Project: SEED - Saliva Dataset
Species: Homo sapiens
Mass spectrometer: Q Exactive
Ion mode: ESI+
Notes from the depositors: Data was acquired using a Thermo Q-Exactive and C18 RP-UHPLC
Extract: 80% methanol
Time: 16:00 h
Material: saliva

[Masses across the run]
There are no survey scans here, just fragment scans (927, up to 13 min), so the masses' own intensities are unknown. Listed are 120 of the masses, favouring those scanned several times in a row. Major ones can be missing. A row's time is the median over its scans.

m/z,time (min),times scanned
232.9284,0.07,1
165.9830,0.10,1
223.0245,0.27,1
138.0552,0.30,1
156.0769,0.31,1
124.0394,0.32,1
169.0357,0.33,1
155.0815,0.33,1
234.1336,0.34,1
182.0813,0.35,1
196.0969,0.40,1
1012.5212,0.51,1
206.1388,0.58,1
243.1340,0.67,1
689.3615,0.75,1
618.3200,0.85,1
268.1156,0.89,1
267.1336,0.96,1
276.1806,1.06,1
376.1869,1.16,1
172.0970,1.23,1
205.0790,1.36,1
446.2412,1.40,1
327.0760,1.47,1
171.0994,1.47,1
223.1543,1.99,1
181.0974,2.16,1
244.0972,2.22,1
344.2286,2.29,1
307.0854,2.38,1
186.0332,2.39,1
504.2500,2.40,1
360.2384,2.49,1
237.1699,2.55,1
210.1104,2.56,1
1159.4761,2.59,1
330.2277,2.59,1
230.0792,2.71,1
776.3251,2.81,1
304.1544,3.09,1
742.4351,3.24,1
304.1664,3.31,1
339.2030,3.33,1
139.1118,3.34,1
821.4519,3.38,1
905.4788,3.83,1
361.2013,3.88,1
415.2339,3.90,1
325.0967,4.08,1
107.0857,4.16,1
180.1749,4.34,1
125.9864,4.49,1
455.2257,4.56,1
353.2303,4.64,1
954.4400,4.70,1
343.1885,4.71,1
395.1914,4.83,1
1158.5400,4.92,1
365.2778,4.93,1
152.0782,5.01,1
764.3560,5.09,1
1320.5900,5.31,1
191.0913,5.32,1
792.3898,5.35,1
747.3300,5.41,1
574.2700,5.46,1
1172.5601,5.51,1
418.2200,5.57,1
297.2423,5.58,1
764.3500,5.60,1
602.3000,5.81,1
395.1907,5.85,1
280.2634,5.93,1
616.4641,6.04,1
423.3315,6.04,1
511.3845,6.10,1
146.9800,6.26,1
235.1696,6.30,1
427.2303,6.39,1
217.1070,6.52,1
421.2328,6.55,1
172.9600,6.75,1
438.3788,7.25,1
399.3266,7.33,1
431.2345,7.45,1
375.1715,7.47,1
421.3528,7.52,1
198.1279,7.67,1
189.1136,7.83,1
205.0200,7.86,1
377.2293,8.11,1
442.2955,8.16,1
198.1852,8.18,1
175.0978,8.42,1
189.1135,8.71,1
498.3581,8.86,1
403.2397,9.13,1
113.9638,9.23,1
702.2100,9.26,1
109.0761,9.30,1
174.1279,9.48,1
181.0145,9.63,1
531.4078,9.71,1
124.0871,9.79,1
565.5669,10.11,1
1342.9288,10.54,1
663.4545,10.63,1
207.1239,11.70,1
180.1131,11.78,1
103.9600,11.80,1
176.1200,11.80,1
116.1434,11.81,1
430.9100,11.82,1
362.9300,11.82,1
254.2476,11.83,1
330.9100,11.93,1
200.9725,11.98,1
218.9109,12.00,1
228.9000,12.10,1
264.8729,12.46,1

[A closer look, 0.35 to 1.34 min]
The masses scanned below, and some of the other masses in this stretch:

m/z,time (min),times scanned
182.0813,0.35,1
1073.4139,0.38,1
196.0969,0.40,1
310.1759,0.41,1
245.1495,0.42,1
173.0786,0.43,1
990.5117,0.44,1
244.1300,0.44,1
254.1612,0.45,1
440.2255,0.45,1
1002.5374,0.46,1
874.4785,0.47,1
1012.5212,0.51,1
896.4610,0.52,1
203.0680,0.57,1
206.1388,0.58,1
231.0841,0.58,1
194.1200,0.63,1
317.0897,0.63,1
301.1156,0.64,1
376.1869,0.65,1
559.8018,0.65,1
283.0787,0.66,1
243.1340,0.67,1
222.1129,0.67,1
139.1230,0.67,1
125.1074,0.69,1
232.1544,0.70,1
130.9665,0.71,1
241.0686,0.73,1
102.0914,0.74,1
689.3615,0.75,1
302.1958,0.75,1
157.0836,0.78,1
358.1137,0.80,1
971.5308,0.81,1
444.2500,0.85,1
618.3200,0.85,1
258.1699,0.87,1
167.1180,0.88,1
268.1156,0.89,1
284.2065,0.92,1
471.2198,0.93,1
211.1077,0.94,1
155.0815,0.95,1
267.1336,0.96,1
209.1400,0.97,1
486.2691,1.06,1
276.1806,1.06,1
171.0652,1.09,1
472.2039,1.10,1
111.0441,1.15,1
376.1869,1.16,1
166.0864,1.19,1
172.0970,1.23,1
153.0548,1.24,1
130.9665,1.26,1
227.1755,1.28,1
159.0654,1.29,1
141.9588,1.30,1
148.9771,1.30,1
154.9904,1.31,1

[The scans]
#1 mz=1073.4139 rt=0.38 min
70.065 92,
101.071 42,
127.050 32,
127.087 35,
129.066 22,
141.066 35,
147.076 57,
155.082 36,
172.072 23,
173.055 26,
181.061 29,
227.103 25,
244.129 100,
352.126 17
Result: Fragments with one fitting formula: 173.055 C6H9N2O4+, 172.072 C6H10N3O3+, 155.082 C7H11N2O2+, 147.076 C5H11N2O3+, 141.066 C6H9N2O2+, 129.066 C5H9N2O2+, 127.087 C6H11N2O+, 127.050 C5H7N2O2+, 101.071 C4H9N2O+, 70.065 C4H8N+. Possible markers: 70.065 (proline immonium).

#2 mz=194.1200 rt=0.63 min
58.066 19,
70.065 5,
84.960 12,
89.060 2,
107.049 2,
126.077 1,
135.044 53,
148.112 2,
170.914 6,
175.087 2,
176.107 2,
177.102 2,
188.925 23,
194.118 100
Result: C11H16NO2+; most likely C11H15NO2 as [M+H]+. No structure assigned. (p = 0.87).
Ranked candidates for C11H15NO2 [M+H]+:
Butyl 4-aminobenzoate, CCCCOC(=O)c1ccc(N)cc1: 0.29
pentyl pyridine-4-carboxylate, CCCCCOC(=O)c1ccncc1: 0.07
something else: 0.64
Peaks:
m/z 194.118 precursor
m/z 176.107 C11H14NO+ (loss of H2O)
m/z 135.044 C8H7O2+ (loss of C3H9N)
m/z 107.049 C7H7O+ (loss of C4H9NO)
m/z 70.065 C4H8N+ (loss of C7H8O2)
m/z 58.066 C3H8N+ (loss of C8H8O2)

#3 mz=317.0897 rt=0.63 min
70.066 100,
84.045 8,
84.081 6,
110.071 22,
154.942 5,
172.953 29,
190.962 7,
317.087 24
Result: Best ion formula, uncertain: C14H18KN2O4+. This ion alone may not settle the call. (p = 0.72).
Peaks:
m/z 317.087 precursor
m/z 84.081 C5H10N+
m/z 84.045 C4H6NO+
m/z 70.066 C4H8N+

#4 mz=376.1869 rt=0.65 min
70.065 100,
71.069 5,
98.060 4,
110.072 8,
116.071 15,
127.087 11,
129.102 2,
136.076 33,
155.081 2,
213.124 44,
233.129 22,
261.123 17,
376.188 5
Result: Likely Tyr-Pro-Pro, NC(Cc1ccc(O)cc1)C(=O)N1CCCC1C(=O)N1CCCC1C(=O)O or a close isomer (C19H25N3O5, [M+H]+). (p = 0.75). Class: Polypeptides.
Peaks:
m/z 376.188 precursor
m/z 261.123 C14H17N2O3+ (loss of C5H9NO2)
m/z 233.129 C13H17N2O2+ (loss of C6H9NO3)
m/z 213.124 C10H17N2O3+ (loss of C9H9NO2)
m/z 136.076 C8H10NO+
m/z 127.087 C6H11N2O+
m/z 116.071 C5H10NO2+
m/z 110.072 C5H8N3+
m/z 98.060 C5H8NO+
m/z 70.065 C4H8N+

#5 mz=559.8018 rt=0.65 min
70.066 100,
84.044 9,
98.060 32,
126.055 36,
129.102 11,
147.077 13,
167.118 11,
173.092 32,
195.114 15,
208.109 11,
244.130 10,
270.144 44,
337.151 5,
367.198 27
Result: Fragments with one fitting formula: 173.092 C7H13N2O3+, 167.118 C9H15N2O+, 147.077 C5H11N2O3+, 129.102 C6H13N2O+, 126.055 C6H8NO2+, 98.060 C5H8NO+, 84.044 C4H6NO+, 70.066 C4H8N+. Possible markers: 70.066 (proline immonium).

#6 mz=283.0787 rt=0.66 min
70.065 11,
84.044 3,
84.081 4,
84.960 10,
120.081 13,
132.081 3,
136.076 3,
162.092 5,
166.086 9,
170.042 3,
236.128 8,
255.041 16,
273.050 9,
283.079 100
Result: Fragments with one fitting formula: 132.081 C9H10N+, 120.081 C8H10N+, 84.044 C4H6NO+, 70.065 C4H8N+. Possible markers: 120.081 (phenylalanine immonium), 84.044 (glutamate or glutamine fragment), 70.065 (proline immonium).

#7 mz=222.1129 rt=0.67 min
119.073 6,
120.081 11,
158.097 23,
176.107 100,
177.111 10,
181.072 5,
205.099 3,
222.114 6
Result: Tentatively 2-(2-oxopropylamino)-3-phenylpropanoic acid, CC(=O)CNC(Cc1ccccc1)C(=O)O (C12H15NO3, [M+H]+). (p = 0.55).
Ranked candidates for C12H15NO3 [M+H]+:
2-(2-oxopropylamino)-3-phenylpropanoic acid, CC(=O)CNC(Cc1ccccc1)C(=O)O: 0.55
something else: 0.45
Peaks:
m/z 222.114 precursor
m/z 176.107 C11H14NO+ (loss of CH2O2)
m/z 158.097 C11H12N+ (loss of CH2O2 + H2O)
m/z 120.081 C8H10N+ (loss of C4H6O3)

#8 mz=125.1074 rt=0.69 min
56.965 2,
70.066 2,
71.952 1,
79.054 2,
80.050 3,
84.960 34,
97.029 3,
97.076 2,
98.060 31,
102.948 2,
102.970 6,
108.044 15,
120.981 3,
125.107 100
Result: Composition C7H13N2+; not identified further. A better scan would help confirm this.

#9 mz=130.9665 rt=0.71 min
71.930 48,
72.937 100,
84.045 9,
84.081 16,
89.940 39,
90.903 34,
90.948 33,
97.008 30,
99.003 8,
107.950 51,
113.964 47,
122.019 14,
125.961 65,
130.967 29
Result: Reads as iron adduct ion (FeC2H5NO2+). (p = 0.97)

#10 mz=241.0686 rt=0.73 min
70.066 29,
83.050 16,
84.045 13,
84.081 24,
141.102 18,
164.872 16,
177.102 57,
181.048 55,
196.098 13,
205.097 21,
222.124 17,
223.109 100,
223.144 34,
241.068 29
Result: Mass differences fit C2H4O2 to 181.048. Fragments with one fitting formula: 84.045 C4H6NO+, 83.050 C5H7O+, 70.066 C4H8N+. Possible markers: 70.066 (proline immonium).

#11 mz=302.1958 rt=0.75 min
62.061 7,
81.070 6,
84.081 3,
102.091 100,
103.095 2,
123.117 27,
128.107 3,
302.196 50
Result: Tentatively CC1(C)CC(OC(=O)CCC(=O)O)CC(C)(C)N1CCO (C15H27NO5, [M+H]+). (p = 0.66).
Ranked candidates for C15H27NO5 [M+H]+:
CC1(C)CC(OC(=O)CCC(=O)O)CC(C)(C)N1CCO: 0.66
CC1(C)CC(O)CC(C)(C)N1CCOC(=O)CCC(=O)O: 0.05
CCON1C(C)(C)CC(OC(=O)CCC(=O)O)CC1(C)C: 0.04
CC(O)N1C(C)(C)CC(OC(=O)CCC(=O)O)CC1(C)C: 0.03
something else: 0.22
Peaks:
m/z 302.196 precursor
m/z 123.117 C9H15+ (loss of C6H13NO5)
m/z 102.091 C5H12NO+
m/z 81.070 C6H9+
m/z 62.061 C2H8NO+

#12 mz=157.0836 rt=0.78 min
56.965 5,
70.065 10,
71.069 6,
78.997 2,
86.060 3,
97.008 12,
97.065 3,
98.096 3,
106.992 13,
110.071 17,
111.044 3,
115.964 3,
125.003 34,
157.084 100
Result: Fragments with one fitting formula: 111.044 C6H7O2+, 110.071 C5H8N3+, 86.060 C4H8NO+. Possible markers: 110.071 (histidine immonium).

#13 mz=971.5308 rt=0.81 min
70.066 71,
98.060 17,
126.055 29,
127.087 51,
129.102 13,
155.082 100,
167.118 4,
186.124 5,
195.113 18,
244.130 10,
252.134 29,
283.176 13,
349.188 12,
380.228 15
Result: Best ion formula, uncertain: C45H71N12O12+. (p = 0.70). Class: Polypeptides.
Ranked candidates for C45H70N12O12 [M+H]+:
NCCCCC(NC(=O)CNC(=O)C1CCCN1C(=O)C1CCCN1C(=O)C1CCCN1C(=O)C1CCCN1C(=O)C1CCCN1C(=O)CN)C(=O)N1CCCC1C(=O)NC(CCC(N)=O)C(=O)O (in silico): 0.11
something else: 0.89
Peaks:
m/z 380.228 C17H34NO8+
m/z 252.134 C12H18N3O3+
m/z 244.130 C10H18N3O4+
m/z 195.113 C10H15N2O2+
m/z 186.124 C8H16N3O2+
m/z 167.118 C9H15N2O+
m/z 155.082 C7H11N2O2+
m/z 129.102 C6H13N2O+
m/z 127.087 C6H11N2O+
m/z 126.055 C6H8NO2+
m/z 98.060 C5H8NO+
m/z 70.066 C4H8N+

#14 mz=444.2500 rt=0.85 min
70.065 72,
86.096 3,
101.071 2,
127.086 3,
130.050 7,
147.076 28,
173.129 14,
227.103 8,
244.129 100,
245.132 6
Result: Tentative formulas, best first: C24H34N3O5+, score 0.78. The first would be C24H33N3O5 as [M+H]+. Assuming C24H34N3O5+: assigned product ions: 244.129 C10H18N3O4+, 227.103 C10H15N2O4+, 173.129 C8H17N2O2+, 147.076 C5H11N2O3+, 130.050 C5H8NO3+, 70.065 C4H8N+.

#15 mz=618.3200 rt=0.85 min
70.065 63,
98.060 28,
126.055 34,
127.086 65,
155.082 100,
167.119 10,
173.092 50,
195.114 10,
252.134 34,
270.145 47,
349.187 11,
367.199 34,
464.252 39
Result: Fragments with one fitting formula: 173.092 C7H13N2O3+, 155.082 C7H11N2O2+, 126.055 C6H8NO2+, 98.060 C5H8NO+, 70.065 C4H8N+. Possible markers: 70.065 (proline immonium).

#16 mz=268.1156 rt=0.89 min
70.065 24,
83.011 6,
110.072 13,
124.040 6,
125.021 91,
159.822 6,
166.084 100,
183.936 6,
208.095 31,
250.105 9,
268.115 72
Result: Best ion formula, uncertain: C11H19NNaO5+. This ion alone may not settle the call. (p = 0.82).
Peaks:
m/z 268.115 precursor
m/z 250.105 C11H17NNaO4+ (loss of H2O)
m/z 208.095 C9H15NNaO3+ (loss of C2H4O2)
m/z 166.084 C7H13NNaO2+ (loss of C4H6O3)
m/z 125.021 C4H6NaO3+ (loss of C7H13NO2)
m/z 124.040 C6H6NO2+
m/z 83.011 C2H4NaO2+ (loss of C9H15NO3)
m/z 70.065 C4H8N+ (loss of C7H11NaO5)

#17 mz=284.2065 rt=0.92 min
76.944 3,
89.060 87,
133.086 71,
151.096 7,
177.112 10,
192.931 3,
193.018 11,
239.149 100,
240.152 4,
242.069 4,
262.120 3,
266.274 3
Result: Tentatively 3,6,9,12,15-Pentaoxaheptadecan-1-ol, CCOCCOCCOCCOCCOCCO (C12H26O6, [M+NH4]+). (p = 0.54). Class: Organooxygen compounds.
Ranked candidates for C12H26O6 [M+NH4]+:
3,6,9,12,15-Pentaoxaheptadecan-1-ol, CCOCCOCCOCCOCCOCCO: 0.54
something else: 0.46
Peaks:
m/z 239.149 C10H23O6+ (loss of C2H7N)
m/z 151.096 C6H15O4+ (loss of C6H15NO2)
m/z 133.086 C6H13O3+
m/z 89.060 C4H9O2+

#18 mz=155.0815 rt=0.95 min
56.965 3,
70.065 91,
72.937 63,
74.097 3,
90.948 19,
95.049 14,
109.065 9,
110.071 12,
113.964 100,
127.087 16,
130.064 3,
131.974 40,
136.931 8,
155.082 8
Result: Composition C7H11N2O2+; not identified further. Much of the strong signal is not assigned to this ion.

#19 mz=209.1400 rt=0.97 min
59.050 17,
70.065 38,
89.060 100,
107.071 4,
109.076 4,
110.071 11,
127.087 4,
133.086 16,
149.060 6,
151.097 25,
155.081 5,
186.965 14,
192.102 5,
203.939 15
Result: Fragments with one fitting formula: 133.086 C6H13O3+, 110.071 C5H8N3+, 89.060 C4H9O2+, 70.065 C4H8N+, 59.050 C3H7O+. Possible markers: 133.086 (polyethylene glycol unit), 89.060 (polyethylene glycol unit), 70.065 (proline immonium).

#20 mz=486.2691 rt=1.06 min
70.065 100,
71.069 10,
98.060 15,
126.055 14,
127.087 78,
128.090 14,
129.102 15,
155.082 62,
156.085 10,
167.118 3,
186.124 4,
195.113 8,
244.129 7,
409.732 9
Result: Fragments with one fitting formula: 155.082 C7H11N2O2+, 129.102 C6H13N2O+, 127.087 C6H11N2O+, 126.055 C6H8NO2+, 70.065 C4H8N+. Possible markers: 70.065 (proline immonium).

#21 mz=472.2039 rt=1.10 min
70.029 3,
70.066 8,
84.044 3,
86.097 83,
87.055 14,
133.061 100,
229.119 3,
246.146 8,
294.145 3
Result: Best ion formula, uncertain: C19H30N5O9+. (p = 0.61).
Ranked candidates for C19H29N5O9 [M+H]+:
CC(C)CC(NC(=O)C(CC(=O)O)NC(=O)C1CCC(=O)N1)C(=O)NC(CC(N)=O)C(=O)O (in silico): 0.15
something else: 0.85
Peaks:
m/z 246.146 C10H20N3O4+
m/z 133.061 C4H9N2O3+
m/z 87.055 C3H7N2O+
m/z 86.097 C5H12N+
m/z 70.066 C4H8N+

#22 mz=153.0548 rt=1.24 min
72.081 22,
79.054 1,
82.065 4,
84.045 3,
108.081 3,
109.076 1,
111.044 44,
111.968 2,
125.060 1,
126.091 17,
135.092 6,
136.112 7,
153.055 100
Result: Tentatively 3',4'-Dihydroxyacetophenone, CC(=O)c1ccc(O)c(O)c1 (C8H8O3, [M+H]+).

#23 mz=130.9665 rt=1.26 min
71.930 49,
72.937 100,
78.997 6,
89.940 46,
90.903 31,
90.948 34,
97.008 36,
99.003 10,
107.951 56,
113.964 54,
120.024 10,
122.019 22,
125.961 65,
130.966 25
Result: Reads as inorganic or metal-containing ion. (p = 0.80)

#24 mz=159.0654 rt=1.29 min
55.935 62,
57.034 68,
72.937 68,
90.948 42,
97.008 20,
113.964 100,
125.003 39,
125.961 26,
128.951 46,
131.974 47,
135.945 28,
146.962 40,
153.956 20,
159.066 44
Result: Best ion formula, uncertain: C7H11O4+. A better scan would help confirm this. Much of the strong signal is not assigned to this ion.

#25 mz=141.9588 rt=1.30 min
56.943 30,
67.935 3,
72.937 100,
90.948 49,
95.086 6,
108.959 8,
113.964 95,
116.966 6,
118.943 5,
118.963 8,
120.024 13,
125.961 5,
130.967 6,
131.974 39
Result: Reads as inorganic or metal-containing ion. (p = 0.80)

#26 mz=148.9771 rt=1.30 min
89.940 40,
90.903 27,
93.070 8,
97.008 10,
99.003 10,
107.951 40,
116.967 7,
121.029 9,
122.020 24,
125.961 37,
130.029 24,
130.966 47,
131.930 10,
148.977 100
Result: Reads as inorganic or metal-containing ion. (p = 0.80)

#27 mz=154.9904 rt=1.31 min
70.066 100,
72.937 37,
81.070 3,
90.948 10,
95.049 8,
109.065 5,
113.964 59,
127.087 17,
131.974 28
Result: Reads as iron adduct ion (FeC4H7N2O+). (p = 0.95)

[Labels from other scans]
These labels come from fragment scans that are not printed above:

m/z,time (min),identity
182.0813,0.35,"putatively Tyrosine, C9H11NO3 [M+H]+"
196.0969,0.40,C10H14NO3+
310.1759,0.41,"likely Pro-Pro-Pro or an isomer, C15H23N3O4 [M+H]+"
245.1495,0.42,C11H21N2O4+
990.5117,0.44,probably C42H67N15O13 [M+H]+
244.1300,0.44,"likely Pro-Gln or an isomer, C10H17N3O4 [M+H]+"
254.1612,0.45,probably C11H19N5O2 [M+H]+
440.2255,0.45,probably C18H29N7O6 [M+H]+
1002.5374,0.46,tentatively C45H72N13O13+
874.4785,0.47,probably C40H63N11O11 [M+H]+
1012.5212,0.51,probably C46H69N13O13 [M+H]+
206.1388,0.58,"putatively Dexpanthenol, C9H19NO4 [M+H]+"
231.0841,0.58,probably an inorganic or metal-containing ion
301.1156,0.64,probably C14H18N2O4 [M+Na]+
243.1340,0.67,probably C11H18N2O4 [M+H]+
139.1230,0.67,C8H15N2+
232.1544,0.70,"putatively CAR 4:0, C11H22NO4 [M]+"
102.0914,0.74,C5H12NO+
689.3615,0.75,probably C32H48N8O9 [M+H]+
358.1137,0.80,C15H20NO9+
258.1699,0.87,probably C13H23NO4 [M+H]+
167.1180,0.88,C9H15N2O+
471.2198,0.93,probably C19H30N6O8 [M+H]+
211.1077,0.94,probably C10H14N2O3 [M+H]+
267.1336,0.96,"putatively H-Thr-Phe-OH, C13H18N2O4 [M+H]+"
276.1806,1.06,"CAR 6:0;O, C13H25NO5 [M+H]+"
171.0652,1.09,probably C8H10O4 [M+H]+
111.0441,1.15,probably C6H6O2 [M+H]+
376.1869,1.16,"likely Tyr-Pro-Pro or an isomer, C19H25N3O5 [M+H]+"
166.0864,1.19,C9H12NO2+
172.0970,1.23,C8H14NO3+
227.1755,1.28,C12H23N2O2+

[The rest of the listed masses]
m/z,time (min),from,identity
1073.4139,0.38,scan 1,unassigned
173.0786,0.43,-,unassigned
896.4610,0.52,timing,probably [M+Na]+ of the molecule that gives 874.4785 (C40H63N11O11)
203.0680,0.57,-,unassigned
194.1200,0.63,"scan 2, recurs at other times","probably C11H15NO2 [M+H]+ (perhaps background, or a peak's tail)"
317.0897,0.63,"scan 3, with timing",probably [M+K]+ of the molecule that gives 301.1156 (C14H18N2O4)
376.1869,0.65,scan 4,"likely Tyr-Pro-Pro or an isomer, C19H25N3O5 [M+H]+"
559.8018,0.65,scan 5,unassigned
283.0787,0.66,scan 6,unassigned
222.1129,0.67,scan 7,"tentatively 2-(2-oxopropylamino)-3-phenylpropanoic acid, C12H15NO3 [M+H]+"
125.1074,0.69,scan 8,probably C7H13N2+
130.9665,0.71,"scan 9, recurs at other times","probably an iron adduct ion (perhaps background, or a peak's tail)"
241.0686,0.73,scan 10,unassigned
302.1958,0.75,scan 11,"tentatively CC1(C)CC(OC(=O)CCC(=O)O)CC(C)(C)N1CCO, C15H27NO5 [M+H]+, usually a lab contaminant"
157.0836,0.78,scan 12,unassigned
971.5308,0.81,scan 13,tentatively C45H71N12O12+
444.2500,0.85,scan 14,unassigned
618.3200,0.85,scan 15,unassigned
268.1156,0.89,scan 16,tentatively C11H19NNaO5+
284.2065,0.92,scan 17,"tentatively 3,6,9,12,15-Pentaoxaheptadecan-1-ol, C12H26O6 [M+NH4]+, usually a lab contaminant"
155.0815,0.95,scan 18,probably C7H11N2O2+ (the spectrum may be mixed)
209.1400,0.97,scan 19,unassigned
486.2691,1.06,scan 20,unassigned
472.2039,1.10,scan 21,tentatively C19H30N5O9+
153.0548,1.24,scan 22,"tentatively 3',4'-Dihydroxyacetophenone, C8H8O3 [M+H]+"
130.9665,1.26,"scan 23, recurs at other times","probably an inorganic or metal-containing ion (perhaps background, or a peak's tail)"
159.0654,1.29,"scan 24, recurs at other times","tentatively C7H11O4+ (the spectrum may be mixed) (perhaps background, or a peak's tail)"
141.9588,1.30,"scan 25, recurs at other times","probably an inorganic or metal-containing ion (perhaps background, or a peak's tail)"
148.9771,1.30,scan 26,probably an inorganic or metal-containing ion
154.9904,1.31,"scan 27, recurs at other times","probably an iron adduct ion (perhaps background, or a peak's tail)"

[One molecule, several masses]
- At 0.47 min, 2 masses probably come from one molecule, C40H63N11O11: 874.4785 [M+H]+ and 896.4610 [M+Na]+.
- At 0.64 min, 2 masses probably come from one molecule, C14H18N2O4: 301.1156 [M+Na]+ and 317.0897 [M+K]+.